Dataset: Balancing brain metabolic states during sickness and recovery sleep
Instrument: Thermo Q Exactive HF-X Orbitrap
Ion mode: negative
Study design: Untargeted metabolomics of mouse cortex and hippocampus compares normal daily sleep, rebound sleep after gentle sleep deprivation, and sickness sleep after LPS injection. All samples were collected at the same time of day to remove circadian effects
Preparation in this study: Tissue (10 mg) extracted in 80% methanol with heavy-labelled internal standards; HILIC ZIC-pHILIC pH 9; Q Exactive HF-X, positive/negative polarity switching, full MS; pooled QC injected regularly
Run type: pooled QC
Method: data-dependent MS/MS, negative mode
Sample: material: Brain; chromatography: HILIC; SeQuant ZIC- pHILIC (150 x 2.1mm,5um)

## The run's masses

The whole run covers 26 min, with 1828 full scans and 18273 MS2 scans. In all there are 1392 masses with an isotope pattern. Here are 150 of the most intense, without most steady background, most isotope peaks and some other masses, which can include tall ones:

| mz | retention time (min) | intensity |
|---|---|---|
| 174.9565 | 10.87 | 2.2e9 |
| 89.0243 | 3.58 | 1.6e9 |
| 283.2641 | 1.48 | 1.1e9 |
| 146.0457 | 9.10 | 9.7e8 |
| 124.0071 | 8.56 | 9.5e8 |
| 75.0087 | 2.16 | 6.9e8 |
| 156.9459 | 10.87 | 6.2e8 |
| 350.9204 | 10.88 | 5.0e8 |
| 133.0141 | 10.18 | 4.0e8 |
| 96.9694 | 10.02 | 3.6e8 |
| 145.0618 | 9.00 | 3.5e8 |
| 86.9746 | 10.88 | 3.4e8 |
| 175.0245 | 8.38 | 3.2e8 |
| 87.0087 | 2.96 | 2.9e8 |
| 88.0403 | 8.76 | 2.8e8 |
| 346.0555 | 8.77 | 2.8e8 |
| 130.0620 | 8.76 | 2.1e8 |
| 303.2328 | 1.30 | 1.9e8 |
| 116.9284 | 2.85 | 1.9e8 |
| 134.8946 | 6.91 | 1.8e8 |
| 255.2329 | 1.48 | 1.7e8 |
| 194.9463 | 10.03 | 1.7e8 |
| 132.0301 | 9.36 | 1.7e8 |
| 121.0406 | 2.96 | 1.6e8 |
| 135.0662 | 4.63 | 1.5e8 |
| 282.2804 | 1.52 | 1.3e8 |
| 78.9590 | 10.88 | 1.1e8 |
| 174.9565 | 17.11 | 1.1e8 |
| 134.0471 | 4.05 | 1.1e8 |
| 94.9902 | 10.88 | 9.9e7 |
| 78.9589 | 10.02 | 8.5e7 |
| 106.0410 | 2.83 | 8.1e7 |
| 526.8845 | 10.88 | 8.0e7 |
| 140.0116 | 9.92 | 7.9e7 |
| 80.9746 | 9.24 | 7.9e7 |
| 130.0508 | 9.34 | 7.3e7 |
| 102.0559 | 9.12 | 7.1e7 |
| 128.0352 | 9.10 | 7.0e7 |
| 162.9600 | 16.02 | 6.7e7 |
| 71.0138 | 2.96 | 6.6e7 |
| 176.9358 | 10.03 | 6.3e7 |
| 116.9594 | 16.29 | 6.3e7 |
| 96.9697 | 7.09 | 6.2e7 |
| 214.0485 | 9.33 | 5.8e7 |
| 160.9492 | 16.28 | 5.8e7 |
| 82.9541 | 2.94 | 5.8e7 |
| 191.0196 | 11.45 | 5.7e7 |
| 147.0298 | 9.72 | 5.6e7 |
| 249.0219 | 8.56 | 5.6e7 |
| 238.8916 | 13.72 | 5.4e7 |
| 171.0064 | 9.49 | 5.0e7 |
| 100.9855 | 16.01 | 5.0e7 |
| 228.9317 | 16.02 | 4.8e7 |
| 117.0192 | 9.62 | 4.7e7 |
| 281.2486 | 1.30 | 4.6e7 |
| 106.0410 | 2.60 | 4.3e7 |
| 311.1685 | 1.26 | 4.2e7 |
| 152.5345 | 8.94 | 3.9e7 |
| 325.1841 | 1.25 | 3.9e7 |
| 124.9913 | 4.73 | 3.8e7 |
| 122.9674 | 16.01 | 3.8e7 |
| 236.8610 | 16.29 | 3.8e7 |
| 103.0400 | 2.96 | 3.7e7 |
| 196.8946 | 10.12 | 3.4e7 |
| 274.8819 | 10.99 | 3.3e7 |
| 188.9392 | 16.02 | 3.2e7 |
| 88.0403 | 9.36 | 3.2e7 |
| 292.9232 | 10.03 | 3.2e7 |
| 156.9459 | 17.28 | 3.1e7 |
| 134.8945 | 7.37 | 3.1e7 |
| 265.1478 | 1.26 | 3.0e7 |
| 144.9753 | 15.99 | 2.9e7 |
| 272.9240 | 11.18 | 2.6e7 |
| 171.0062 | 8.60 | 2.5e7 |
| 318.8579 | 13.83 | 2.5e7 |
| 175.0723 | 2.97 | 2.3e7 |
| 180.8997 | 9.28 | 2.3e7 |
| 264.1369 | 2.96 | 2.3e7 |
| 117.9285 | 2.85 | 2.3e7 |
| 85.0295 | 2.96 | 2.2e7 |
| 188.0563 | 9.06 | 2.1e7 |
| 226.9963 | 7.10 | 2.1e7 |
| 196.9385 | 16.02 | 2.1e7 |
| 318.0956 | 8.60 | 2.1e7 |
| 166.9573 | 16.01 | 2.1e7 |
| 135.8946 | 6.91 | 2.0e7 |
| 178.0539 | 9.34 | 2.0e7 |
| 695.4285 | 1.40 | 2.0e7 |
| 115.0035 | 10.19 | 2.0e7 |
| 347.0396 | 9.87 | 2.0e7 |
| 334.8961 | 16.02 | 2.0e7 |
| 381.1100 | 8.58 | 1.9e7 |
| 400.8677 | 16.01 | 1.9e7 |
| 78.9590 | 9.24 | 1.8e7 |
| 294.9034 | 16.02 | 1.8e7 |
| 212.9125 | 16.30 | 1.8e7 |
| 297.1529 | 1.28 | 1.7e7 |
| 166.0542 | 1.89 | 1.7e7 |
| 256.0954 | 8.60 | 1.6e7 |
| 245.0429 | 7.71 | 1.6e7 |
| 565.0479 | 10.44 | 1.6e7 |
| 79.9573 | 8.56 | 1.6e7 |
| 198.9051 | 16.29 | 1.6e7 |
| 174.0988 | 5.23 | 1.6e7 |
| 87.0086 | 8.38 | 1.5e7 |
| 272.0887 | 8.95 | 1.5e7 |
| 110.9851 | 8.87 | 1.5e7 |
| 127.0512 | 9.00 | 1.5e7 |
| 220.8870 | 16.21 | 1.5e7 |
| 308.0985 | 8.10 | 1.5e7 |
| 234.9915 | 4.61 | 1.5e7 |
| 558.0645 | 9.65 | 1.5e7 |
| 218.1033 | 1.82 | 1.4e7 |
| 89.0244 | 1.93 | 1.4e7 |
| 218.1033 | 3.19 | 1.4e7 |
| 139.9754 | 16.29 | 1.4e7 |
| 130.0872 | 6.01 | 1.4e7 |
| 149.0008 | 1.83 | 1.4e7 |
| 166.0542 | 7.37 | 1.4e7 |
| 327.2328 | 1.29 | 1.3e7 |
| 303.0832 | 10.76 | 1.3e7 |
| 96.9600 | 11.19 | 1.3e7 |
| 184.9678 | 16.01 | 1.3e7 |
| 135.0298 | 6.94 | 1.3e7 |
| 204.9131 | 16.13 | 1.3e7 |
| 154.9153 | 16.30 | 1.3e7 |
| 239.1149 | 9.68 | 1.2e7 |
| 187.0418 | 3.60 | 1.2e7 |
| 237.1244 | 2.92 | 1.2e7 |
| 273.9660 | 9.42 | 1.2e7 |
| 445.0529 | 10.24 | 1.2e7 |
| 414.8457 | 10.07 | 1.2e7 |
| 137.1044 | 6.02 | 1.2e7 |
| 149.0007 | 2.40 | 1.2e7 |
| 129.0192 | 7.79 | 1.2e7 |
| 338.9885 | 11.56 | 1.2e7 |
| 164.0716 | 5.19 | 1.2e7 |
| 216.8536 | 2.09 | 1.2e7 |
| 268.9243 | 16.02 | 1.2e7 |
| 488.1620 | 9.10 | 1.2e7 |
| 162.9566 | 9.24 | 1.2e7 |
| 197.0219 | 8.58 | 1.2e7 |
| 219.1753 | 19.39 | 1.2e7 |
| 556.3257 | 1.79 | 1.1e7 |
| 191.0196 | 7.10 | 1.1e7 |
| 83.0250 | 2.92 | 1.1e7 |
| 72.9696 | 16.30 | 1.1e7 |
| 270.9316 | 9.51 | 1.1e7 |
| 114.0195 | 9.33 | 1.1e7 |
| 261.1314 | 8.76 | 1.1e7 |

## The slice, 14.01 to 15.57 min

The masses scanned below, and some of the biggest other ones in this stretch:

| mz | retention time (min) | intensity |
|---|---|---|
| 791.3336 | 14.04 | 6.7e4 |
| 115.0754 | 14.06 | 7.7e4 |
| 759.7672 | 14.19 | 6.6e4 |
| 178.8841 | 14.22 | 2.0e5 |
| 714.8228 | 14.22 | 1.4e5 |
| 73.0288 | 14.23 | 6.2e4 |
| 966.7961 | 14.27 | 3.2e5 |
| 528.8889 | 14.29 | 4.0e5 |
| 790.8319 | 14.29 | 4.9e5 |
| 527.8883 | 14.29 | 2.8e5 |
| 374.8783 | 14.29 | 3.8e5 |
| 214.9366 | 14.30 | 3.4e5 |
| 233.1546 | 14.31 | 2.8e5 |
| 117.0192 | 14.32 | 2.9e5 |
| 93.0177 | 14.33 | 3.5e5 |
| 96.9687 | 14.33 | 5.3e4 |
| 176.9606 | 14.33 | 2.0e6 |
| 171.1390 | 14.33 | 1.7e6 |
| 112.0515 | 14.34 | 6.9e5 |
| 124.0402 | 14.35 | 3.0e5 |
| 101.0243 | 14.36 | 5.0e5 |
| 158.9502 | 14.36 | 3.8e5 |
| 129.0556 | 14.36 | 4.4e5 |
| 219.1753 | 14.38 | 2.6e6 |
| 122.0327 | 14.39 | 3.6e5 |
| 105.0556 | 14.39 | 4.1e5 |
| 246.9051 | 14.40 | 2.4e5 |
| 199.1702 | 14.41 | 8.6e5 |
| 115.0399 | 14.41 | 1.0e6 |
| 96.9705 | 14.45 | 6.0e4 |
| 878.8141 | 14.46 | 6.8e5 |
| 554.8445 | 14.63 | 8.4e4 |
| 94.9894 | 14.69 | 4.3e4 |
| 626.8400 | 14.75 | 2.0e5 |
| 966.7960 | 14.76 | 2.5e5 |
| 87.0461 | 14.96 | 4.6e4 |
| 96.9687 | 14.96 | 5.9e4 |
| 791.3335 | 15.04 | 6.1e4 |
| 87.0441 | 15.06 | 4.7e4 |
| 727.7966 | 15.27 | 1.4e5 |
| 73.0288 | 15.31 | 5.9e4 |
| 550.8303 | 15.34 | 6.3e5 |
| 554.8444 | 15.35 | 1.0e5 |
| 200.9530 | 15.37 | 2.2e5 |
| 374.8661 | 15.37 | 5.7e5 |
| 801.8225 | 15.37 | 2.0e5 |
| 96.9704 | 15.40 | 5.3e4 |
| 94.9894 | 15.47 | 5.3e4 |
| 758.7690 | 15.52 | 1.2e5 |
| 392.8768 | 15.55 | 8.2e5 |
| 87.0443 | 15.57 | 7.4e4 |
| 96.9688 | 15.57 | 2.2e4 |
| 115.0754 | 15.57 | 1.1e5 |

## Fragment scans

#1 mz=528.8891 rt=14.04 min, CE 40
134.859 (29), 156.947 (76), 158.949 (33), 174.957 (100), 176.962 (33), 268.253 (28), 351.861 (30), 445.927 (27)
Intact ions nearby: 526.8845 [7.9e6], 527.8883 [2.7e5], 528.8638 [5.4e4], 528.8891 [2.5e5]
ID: Likely inorganic or metal-containing ion. Estimated probability 0.80.

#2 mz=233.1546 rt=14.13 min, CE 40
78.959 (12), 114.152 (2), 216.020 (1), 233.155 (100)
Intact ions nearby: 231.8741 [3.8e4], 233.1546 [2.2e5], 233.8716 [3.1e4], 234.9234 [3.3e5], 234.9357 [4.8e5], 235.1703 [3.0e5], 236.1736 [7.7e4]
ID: The ion is C15H21O2-.

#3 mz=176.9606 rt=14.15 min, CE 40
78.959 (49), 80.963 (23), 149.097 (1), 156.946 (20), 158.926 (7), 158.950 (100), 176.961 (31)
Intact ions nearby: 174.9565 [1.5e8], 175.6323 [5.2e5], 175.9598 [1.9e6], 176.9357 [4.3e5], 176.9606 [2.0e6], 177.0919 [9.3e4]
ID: Likely inorganic or metal-containing ion. Estimated probability 0.80.

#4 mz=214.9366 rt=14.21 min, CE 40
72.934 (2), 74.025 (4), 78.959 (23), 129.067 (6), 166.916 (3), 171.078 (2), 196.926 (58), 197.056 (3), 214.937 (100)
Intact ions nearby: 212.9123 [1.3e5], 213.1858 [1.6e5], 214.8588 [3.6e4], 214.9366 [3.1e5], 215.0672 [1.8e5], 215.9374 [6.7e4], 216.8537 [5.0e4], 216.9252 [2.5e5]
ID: Likely inorganic or metal-containing ion. Estimated probability 0.80.

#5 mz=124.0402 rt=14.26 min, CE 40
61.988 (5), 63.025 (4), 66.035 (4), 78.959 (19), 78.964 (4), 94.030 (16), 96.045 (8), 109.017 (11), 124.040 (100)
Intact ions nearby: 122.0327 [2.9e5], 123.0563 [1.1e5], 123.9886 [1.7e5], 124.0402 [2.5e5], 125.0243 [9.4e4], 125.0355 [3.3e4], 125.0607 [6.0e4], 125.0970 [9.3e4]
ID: The ion is C6H6NO2-. Estimated probability 1.00.
Peak assignments:
m/z 63.025 C5H3-
m/z 66.035 C4H4N-
m/z 94.030 C5H4NO-
m/z 96.045 C5H6NO-
m/z 109.017 C5H3NO2-•
m/z 124.040 precursor

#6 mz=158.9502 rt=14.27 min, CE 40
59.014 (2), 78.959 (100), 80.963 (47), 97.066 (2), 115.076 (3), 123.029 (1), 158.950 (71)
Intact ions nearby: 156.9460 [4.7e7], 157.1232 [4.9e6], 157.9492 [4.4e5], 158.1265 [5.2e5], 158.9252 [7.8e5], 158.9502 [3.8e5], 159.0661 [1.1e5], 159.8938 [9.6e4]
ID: Likely inorganic or metal-containing ion. Estimated probability 0.80. The spectrum may be mixed.

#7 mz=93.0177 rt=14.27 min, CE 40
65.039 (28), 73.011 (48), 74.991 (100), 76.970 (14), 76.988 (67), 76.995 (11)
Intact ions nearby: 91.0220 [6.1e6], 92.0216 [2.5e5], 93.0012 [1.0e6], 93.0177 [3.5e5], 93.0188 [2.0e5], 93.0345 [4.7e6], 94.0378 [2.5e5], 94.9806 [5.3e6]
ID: Precursor loses HF to 73.011. The spectrum may be mixed.

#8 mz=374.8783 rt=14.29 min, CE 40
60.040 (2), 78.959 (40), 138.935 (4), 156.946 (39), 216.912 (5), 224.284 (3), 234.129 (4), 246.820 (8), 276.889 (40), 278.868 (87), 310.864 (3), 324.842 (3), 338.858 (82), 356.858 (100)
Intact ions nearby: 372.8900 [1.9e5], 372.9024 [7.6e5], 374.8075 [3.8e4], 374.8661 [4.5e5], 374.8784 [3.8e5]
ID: Likely inorganic or metal-containing ion. Estimated probability 0.80. The spectrum may be mixed.

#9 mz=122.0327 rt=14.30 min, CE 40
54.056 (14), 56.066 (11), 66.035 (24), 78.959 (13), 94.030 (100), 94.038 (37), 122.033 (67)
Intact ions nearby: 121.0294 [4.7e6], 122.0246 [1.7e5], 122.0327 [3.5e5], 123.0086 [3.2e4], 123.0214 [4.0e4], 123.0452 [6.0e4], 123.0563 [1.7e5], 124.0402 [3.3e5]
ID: Precursor loses CO to 94.038.

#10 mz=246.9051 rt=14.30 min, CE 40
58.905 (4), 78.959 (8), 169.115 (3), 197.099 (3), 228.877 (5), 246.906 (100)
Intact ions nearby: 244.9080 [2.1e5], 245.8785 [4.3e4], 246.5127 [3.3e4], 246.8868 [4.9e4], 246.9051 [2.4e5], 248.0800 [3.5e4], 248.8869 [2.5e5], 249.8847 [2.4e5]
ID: Likely inorganic or metal-containing ion. Estimated probability 0.65.

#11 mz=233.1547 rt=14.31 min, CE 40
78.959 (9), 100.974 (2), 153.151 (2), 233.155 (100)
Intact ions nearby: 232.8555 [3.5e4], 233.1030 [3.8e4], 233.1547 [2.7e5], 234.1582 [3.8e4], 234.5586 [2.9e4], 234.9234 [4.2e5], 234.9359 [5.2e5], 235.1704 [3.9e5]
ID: Ion formula probably C15H21O2-.

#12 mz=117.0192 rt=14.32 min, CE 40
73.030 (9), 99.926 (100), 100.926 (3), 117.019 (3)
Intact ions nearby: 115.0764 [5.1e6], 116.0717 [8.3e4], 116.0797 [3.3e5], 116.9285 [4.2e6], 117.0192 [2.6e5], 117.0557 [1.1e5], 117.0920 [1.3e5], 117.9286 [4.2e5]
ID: The ion is C4H5O4-. The spectrum may be mixed.

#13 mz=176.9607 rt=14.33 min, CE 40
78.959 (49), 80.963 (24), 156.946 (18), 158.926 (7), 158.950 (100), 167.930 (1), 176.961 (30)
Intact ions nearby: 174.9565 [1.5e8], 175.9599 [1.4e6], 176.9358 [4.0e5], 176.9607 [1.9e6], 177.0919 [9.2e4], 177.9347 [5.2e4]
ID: Likely inorganic or metal-containing ion. Estimated probability 0.80.

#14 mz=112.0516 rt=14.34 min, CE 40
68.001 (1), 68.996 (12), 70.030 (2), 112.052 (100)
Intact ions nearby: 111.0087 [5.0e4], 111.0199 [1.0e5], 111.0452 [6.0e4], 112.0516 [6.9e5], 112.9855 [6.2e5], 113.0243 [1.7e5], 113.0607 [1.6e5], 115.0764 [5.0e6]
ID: The ion is C4H6N3O-.

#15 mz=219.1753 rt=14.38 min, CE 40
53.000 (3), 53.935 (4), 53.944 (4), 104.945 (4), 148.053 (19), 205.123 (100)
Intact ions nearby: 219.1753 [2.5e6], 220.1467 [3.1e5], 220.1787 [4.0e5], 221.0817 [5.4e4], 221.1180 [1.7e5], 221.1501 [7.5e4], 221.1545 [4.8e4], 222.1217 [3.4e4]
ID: Ion formula probably C15H23O-. Some main peaks are unassigned, so the spectrum may be mixed.

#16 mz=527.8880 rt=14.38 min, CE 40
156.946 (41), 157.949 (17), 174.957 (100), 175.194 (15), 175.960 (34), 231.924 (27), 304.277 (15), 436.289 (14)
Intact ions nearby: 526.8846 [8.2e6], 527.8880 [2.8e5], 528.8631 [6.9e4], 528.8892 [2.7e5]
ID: Likely inorganic or metal-containing ion. Estimated probability 0.80.

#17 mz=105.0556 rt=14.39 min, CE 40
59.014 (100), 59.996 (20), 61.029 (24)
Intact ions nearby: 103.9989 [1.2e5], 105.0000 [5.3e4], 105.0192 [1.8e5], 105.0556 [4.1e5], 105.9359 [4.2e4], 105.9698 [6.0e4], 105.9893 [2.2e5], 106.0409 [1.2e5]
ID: [M-H]- of C4H10O3; a weak lead is Diethylene glycol, OCCOCCO or something close to it. Estimated probability 0.51. Class: Organooxygen compounds.
Peak assignments:
m/z 59.014 C2H3O2-
m/z 61.029 C2H5O2-
Possible structures for C4H10O3 [M-H]- (probability):
Diethylene glycol, OCCOCCO (49%)
none of these (51%)

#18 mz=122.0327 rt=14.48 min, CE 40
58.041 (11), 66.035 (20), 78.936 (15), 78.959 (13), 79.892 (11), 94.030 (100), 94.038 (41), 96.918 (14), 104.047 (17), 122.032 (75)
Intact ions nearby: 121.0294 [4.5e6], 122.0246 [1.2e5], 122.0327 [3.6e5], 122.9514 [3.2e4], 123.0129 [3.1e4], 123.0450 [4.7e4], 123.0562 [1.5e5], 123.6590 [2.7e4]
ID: Precursor loses CO to 94.038.

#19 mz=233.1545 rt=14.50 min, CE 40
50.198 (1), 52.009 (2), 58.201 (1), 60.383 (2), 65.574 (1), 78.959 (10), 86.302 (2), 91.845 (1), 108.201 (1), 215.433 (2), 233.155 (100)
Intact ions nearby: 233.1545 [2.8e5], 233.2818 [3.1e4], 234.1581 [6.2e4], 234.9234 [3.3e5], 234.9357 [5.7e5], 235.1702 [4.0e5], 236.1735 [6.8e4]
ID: Ion formula probably C15H21O2-. This scan alone may not settle the call.

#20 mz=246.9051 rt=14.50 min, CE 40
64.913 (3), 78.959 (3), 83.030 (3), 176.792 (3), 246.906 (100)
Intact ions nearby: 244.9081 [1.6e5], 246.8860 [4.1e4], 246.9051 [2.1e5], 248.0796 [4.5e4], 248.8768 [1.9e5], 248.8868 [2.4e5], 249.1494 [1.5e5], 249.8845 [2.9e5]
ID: Likely inorganic or metal-containing ion. Estimated probability 0.65.

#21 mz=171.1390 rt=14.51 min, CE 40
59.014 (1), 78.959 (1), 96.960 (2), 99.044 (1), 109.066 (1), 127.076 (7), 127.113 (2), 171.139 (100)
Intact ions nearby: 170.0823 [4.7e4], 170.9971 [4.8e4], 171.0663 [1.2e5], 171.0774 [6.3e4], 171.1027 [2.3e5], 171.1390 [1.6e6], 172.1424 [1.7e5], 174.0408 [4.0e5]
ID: Likely formula C10H20O2 ([M-H]-, ion C10H19O2-). Estimated probability 0.98.
Peak assignments:
m/z 59.014 C2H3O2-
m/z 109.066 C7H9O-
m/z 127.076 C7H11O2-
m/z 127.113 C8H15O-
m/z 171.139 precursor

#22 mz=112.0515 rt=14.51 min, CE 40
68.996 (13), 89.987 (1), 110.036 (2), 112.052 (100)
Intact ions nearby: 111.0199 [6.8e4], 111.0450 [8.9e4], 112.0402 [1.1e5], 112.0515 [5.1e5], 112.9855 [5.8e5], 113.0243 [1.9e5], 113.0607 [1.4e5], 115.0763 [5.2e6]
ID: Likely formula C4H7N3O ([M-H]-, ion C4H6N3O-).

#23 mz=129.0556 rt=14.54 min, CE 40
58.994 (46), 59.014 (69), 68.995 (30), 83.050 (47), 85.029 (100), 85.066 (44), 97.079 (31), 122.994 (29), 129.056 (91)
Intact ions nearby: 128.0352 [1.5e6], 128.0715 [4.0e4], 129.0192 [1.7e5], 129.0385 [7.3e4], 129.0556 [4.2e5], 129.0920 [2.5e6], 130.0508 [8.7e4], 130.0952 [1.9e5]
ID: The ion is C6H9O3-. Estimated probability 1.00.
Peak assignments:
m/z 59.014 C2H3O2-
m/z 83.050 C5H7O-
m/z 85.029 C4H5O2-
m/z 85.066 C5H9O-
m/z 129.056 precursor

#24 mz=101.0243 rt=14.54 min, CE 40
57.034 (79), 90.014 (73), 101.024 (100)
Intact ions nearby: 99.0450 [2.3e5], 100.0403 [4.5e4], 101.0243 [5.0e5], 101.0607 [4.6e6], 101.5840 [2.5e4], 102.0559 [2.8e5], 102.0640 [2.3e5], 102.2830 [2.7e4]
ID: Ion formula probably C4H5O3-. This scan alone may not settle the call. Estimated probability 0.90. The spectrum may be mixed.
Peak assignments:
m/z 57.034 C3H5O-
m/z 101.024 precursor

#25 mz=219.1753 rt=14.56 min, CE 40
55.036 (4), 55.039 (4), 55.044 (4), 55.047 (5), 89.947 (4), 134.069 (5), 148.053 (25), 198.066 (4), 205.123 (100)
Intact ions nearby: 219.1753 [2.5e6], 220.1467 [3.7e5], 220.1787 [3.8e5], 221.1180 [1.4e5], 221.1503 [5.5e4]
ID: Ion formula probably C15H23O-. Some main peaks are unassigned, so the spectrum may be mixed.

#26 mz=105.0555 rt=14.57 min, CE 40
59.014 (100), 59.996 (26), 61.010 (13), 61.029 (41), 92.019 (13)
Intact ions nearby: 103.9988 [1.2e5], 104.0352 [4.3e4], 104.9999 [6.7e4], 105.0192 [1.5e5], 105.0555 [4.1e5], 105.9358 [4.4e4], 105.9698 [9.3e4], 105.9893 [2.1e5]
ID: [M-H]- of C4H10O3; a weak lead is Diethylene glycol, OCCOCCO or something close to it. Estimated probability 0.51.
Peak assignments:
m/z 59.014 C2H3O2-
m/z 61.029 C2H5O2-
Possible structures for C4H10O3 [M-H]- (probability):
Diethylene glycol, OCCOCCO (48%)
none of these (52%)

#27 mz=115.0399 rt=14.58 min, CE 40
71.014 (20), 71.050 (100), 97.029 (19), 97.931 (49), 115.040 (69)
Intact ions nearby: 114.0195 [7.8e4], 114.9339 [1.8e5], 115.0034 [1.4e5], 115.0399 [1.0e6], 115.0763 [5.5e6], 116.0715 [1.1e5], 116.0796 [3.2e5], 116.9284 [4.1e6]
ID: Likely formula C5H8O3 ([M-H]-, ion C5H7O3-). Estimated probability 0.96.
Peak assignments:
m/z 71.014 C3H3O2-
m/z 71.050 C4H7O-
m/z 97.029 C5H5O2-
m/z 115.040 precursor

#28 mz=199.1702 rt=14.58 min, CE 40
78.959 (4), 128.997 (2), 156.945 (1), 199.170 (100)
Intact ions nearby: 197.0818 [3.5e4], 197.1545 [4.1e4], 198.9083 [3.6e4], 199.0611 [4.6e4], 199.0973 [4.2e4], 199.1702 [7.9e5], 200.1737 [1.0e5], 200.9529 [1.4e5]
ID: The ion is C12H23O2-.

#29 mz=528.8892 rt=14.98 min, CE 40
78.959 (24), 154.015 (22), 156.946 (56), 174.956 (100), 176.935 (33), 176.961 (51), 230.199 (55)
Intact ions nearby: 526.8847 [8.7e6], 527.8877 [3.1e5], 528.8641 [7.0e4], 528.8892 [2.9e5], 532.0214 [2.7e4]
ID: Likely inorganic or metal-containing ion. Estimated probability 0.80.

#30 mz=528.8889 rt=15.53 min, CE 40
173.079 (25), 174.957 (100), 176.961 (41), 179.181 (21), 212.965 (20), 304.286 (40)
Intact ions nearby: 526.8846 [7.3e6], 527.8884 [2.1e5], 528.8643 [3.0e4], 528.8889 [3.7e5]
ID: Likely inorganic or metal-containing ion. This scan alone may not settle the call. Estimated probability 0.78.

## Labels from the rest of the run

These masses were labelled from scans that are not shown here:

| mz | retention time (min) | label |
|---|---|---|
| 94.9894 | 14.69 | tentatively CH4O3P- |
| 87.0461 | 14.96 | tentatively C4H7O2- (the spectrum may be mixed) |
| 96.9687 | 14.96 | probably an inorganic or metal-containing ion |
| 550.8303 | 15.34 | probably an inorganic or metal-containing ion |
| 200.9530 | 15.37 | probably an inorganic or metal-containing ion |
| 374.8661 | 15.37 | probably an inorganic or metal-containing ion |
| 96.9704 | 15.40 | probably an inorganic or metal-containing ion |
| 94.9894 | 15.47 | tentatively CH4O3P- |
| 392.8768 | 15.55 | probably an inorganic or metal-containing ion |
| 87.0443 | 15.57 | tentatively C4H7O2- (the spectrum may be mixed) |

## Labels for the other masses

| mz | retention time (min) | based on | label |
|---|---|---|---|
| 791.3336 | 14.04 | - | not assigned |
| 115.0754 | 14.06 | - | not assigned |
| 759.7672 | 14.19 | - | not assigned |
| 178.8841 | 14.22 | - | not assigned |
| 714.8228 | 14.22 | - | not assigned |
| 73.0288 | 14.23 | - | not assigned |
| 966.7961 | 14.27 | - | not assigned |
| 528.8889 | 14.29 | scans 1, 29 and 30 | probably an inorganic or metal-containing ion |
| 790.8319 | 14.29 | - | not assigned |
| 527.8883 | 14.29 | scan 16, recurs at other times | probably an inorganic or metal-containing ion (perhaps background, or a peak's tail) |
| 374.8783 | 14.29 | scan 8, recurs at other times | probably an inorganic or metal-containing ion (perhaps background, or a peak's tail) |
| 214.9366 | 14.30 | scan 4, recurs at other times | probably an inorganic or metal-containing ion (perhaps background, or a peak's tail) |
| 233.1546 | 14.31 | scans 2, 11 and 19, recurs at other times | probably C15H21O2- (perhaps background, or a peak's tail) |
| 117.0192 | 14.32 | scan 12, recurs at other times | probably C4H5O4- (the spectrum may be mixed) (perhaps background, or a peak's tail) |
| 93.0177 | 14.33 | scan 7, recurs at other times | not assigned (perhaps background, or a peak's tail) |
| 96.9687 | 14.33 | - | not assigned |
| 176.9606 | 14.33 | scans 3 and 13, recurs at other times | probably an inorganic or metal-containing ion (perhaps background, or a peak's tail) |
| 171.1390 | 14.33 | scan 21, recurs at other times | probably C10H20O2 [M-H]- (perhaps background, or a peak's tail) |
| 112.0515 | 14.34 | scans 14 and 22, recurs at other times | probably C4H7N3O [M-H]- (perhaps background, or a peak's tail) |
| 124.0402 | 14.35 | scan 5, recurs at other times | C6H6NO2- (perhaps background, or a peak's tail) |
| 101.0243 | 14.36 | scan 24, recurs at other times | tentatively C4H5O3- (the spectrum may be mixed) (perhaps background, or a peak's tail) |
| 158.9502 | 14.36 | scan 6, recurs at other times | probably an inorganic or metal-containing ion (perhaps background, or a peak's tail) |
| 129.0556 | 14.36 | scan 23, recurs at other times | C6H9O3- (perhaps background, or a peak's tail) |
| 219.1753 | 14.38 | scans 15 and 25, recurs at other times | tentatively C15H23O- (the spectrum may be mixed) (perhaps background, or a peak's tail) |
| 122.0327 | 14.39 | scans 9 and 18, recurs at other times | not assigned (perhaps background, or a peak's tail) |
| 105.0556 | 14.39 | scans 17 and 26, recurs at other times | tentatively Diethylene glycol or an isomer, C4H10O3 [M-H]-, usually a lab contaminant (perhaps background, or a peak's tail) |
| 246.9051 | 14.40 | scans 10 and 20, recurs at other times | probably an inorganic or metal-containing ion (perhaps background, or a peak's tail) |
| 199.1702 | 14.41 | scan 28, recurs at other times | probably C12H23O2- (perhaps background, or a peak's tail) |
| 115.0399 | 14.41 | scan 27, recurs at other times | probably C5H8O3 [M-H]- (perhaps background, or a peak's tail) |
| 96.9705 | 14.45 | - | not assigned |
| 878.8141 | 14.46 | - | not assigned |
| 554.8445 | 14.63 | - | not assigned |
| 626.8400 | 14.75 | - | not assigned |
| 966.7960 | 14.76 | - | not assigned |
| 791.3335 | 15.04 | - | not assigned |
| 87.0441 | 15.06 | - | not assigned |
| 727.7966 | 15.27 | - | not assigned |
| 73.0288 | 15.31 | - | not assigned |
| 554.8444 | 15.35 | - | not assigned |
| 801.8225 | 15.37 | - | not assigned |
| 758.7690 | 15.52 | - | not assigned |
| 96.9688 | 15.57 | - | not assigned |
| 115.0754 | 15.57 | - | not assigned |